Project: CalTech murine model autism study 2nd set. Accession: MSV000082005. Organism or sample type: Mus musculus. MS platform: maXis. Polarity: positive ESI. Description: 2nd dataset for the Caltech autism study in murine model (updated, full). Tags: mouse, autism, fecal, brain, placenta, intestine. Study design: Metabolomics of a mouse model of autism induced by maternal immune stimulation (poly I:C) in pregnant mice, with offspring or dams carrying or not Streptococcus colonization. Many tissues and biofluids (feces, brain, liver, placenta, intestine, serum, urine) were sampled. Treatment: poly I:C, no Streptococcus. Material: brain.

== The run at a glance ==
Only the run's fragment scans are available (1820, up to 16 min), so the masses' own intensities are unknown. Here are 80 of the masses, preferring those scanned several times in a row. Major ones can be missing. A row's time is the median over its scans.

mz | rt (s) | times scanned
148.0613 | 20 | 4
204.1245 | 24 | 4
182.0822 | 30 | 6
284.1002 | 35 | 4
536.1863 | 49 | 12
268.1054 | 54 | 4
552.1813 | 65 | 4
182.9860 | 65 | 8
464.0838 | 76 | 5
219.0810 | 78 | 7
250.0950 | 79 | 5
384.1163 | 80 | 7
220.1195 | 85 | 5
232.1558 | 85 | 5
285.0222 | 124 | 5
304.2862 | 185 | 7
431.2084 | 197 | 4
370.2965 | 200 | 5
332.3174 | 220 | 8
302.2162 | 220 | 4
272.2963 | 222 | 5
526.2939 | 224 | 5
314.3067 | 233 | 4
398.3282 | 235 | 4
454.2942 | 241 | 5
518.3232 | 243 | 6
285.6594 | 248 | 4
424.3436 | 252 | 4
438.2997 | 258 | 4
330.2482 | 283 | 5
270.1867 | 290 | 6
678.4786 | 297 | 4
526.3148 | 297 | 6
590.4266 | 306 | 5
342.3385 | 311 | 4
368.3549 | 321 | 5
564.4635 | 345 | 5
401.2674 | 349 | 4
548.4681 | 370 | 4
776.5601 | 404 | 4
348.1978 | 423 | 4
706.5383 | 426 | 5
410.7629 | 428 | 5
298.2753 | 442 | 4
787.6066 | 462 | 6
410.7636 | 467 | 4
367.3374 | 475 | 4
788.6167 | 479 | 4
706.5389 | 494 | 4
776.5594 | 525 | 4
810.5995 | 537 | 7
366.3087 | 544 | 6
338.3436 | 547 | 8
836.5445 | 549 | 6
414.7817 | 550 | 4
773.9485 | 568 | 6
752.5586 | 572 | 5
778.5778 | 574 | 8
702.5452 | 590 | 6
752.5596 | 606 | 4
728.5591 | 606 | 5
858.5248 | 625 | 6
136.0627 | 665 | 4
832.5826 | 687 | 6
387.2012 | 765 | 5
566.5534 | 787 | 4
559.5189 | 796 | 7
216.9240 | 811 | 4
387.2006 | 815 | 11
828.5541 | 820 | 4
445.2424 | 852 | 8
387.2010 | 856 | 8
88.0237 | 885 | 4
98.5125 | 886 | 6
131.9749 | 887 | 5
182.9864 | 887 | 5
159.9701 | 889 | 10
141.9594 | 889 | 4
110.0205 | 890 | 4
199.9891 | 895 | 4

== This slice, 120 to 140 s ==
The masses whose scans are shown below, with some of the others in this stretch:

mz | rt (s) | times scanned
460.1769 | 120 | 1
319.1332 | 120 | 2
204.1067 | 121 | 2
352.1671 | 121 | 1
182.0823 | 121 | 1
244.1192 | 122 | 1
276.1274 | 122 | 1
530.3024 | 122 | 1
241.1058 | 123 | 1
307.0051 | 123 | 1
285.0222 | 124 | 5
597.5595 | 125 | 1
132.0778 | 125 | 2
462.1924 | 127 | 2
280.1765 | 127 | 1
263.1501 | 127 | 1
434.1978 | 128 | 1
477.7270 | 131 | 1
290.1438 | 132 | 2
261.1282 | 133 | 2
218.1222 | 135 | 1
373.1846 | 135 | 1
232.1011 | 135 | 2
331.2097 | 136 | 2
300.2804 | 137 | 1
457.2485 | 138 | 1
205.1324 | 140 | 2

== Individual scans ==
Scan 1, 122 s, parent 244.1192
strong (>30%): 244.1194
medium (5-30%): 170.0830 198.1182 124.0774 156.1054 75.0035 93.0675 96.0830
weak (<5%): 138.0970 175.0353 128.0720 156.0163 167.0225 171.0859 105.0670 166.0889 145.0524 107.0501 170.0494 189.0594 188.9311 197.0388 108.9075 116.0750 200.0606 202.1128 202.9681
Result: Ion formula probably C11H18NO5+.

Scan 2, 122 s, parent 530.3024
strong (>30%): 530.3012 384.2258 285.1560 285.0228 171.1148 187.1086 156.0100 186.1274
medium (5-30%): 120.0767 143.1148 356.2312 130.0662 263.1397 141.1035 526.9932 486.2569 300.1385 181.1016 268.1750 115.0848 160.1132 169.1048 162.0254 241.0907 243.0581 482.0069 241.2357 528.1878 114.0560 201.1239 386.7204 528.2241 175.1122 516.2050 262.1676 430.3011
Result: Small ions: 160.1132 C11H14N+, 141.1035 C7H13N2O+, 130.0662 C9H8N+, 114.0560 C5H8NO2+.

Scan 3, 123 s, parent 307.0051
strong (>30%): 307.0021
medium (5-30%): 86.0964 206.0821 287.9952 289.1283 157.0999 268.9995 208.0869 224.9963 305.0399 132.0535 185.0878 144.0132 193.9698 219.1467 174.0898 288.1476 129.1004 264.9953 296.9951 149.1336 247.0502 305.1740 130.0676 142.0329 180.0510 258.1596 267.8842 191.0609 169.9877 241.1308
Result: Ion formula C10H9ClN4NaO2S+; adduct and structure open. This ion alone may not settle the call.

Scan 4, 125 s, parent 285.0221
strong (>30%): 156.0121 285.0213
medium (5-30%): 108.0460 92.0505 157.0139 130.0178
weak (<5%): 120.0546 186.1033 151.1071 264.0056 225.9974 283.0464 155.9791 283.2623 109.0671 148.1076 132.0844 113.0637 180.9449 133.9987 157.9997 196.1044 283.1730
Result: [M+H]+ of C10H9ClN4O2S; best candidate, uncertain: Sulfachloropyridazine, Nc1ccc(S(=O)(=O)Nc2ccc(Cl)nn2)cc1. Estimated probability 0.63.
Peak formulas, by exact mass: 285.0213 = precursor; 156.0121 = C6H6NO2S+; 130.0178 = C4H5ClN3+; 108.0460 = C6H6NO+; 92.0505 = C6H6N+
Possible structures for C10H9ClN4O2S [M+H]+ (probability): 63% Sulfachloropyridazine, Nc1ccc(S(=O)(=O)Nc2ccc(Cl)nn2)cc1; 4% Sulfaclozine, Nc1ccc(S(=O)(=O)Nc2cncc(Cl)n2)cc1; 33% something else

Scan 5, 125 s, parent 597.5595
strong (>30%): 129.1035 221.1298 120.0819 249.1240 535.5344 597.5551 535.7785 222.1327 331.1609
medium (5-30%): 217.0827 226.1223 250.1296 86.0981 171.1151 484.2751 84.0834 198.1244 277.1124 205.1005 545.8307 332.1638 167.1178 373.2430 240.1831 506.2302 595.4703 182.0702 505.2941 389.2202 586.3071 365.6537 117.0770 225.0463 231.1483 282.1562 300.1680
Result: Ranked ion formulas (unconfirmed): C36H73N2O4+ 0.19. Small ions: 129.1035 C6H13N2O+, 120.0819 C8H10N+.

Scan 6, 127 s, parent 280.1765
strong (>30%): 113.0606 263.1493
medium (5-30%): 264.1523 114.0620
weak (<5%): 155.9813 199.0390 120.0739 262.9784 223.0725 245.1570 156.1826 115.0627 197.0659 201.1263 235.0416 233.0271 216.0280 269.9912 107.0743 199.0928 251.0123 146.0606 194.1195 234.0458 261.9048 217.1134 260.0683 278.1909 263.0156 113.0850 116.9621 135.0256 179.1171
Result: Ranked ion formulas (unconfirmed): C12H26NO6+ 0.78. If C12H26NO6+: fragments: 263.1493 C12H23O6+, 113.0606 C6H9O2+. Losses from the precursor: NH3 to 263.1493.

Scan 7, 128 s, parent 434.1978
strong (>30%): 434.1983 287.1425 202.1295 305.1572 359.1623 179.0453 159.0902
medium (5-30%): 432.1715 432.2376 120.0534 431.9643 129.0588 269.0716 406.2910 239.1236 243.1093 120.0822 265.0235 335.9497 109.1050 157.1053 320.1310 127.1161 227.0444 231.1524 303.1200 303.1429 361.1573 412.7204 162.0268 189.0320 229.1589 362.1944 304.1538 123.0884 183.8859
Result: Ion C18H32N3O7S+, likely [M+H]+ of C18H31N3O7S; structure open. A better scan would help confirm this. Estimated probability 0.78.
Peak formulas, by exact mass: 434.1983 = precursor; 362.1944 = C15H28N3O7+ (C3H4S lost); 361.1573 = C16H27NO6S+•; 303.1200 = C12H19N2O7+; 287.1425 = C13H23N2O3S+; 269.0716 = C9H17O7S+; 243.1093 = C15H17NS+•; 231.1524 = C11H23N2OS+; 229.1589 = C16H21O+; 227.0444 = C12H7N2O3+; 179.0453 = C8H7N2O3+; 157.1053 = C9H17S+; 129.0588 = C9H7N+•; 120.0822 = C8H10N+
Possible structures for C18H31N3O7S [M+H]+ (probability): 14% CCCCCC(=O)CCSCC(NC(=O)CCC(N)C(=O)O)C(=O)NCC(=O)O (in silico); 86% something else

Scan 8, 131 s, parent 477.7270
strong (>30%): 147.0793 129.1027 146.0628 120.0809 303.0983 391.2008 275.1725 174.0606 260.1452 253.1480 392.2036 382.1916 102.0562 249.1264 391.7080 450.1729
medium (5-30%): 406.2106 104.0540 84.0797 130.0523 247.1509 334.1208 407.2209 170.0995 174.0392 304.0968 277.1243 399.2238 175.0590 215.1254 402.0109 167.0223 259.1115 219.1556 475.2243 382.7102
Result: Small ions: 120.0809 C8H10N+, 102.0562 C4H8NO2+.

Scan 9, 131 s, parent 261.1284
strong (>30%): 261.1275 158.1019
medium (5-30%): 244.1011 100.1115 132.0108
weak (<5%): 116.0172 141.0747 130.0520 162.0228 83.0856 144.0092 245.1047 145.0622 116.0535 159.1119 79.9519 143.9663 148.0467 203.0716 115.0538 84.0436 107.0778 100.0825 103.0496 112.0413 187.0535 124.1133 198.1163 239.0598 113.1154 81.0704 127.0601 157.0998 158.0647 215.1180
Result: Ion formula probably C11H21N2O3S+. Estimated probability 0.80.
Peak formulas, by exact mass: 261.1275 = precursor; 244.1011 = C11H18NO3S+ (NH3 lost); 162.0228 = C5H8NO3S+ (C6H13N lost); 145.0622 = C5H9N2O3+; 141.0747 = C8H13S+; 132.0108 = C4H6NO2S+; 130.0520 = C8H6N2+•; 116.0535 = C5H10NS+; 116.0172 = C4H6NOS+; 100.1115 = C6H14N+; 83.0856 = C6H11+

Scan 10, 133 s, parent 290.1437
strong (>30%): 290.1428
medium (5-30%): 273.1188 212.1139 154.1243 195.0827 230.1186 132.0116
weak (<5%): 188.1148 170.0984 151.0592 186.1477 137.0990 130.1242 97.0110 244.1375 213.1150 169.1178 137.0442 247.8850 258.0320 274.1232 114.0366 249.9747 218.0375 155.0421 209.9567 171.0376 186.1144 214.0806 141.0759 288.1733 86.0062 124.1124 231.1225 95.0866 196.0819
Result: Ion formula probably C13H24NO4S+. A better scan would help confirm this.

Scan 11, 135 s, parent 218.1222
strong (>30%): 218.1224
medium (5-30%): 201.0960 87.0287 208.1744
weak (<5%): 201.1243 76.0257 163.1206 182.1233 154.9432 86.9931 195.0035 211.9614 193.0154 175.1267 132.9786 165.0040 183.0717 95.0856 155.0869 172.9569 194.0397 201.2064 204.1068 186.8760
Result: Losses from the precursor: NH3 to 201.0960. Small ions: 95.0856 C7H11+.

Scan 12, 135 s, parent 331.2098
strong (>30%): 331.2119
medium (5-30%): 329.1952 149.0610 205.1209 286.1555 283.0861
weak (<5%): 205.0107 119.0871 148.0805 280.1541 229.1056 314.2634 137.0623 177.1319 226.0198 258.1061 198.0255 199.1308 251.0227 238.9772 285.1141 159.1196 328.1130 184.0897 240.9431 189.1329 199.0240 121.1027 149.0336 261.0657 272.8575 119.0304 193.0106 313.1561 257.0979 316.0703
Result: Small ions: 121.1027 C9H13+, 119.0871 C9H11+.

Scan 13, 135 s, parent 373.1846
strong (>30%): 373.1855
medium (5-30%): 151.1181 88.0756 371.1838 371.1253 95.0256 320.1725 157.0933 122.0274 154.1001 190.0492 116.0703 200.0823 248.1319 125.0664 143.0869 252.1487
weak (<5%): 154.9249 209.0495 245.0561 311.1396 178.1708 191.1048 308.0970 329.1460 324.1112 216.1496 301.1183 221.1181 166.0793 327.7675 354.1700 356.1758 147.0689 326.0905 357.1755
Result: Small ions: 143.0869 C11H11+, 116.0703 C5H10NO2+, 88.0756 C4H10NO+.

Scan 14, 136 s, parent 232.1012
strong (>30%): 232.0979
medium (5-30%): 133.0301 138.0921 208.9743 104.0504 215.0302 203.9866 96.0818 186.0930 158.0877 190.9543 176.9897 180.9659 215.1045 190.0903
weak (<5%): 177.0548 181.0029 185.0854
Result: Losses from the precursor: C2H2O to 190.0903. Small ions: 96.0818 C6H10N+.

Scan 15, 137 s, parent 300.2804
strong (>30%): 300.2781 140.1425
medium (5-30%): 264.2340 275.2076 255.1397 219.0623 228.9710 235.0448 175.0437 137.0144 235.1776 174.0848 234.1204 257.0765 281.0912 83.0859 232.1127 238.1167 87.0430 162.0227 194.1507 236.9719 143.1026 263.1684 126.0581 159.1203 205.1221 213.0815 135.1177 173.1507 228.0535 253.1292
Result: Small ions: 83.0859 C6H11+.

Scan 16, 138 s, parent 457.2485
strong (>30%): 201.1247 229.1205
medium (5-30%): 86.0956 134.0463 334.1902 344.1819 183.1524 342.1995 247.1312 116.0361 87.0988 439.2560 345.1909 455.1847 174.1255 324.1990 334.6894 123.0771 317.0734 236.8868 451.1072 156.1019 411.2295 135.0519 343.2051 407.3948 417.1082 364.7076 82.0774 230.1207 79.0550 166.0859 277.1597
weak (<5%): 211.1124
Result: Small ions: 86.0956 C5H12N+, 79.0550 C6H7+.

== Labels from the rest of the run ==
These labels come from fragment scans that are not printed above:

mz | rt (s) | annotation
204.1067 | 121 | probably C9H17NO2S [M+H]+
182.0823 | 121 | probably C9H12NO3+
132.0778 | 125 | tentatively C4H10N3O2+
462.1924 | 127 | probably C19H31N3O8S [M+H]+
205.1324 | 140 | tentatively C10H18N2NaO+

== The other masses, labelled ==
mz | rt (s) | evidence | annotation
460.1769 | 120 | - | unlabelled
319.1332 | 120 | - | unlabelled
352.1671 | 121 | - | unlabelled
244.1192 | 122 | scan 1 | tentatively C11H18NO5+
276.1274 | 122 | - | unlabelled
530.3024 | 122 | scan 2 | unlabelled
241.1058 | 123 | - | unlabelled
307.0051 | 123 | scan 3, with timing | probably [M+Na]+ of the molecule that gives 285.0222 (tentatively Sulfachloropyridazine), often an added standard
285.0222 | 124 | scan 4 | tentatively Sulfachloropyridazine, C10H9ClN4O2S [M+H]+, often an added standard
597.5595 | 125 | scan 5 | unlabelled
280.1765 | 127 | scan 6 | unlabelled
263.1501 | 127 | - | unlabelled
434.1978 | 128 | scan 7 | probably C18H31N3O7S [M+H]+
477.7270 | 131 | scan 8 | unlabelled
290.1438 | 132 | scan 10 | tentatively C13H24NO4S+
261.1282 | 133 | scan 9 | tentatively C11H21N2O3S+
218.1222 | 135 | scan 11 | unlabelled
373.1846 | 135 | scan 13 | unlabelled
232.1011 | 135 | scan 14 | unlabelled
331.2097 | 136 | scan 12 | unlabelled
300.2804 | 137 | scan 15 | unlabelled
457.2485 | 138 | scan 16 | unlabelled

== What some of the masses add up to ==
- At 124 s, 2 masses probably come from one molecule, tentatively Sulfachloropyridazine (C10H9ClN4O2S), often an added standard: 285.0222 [M+H]+ and 307.0051 [M+Na]+.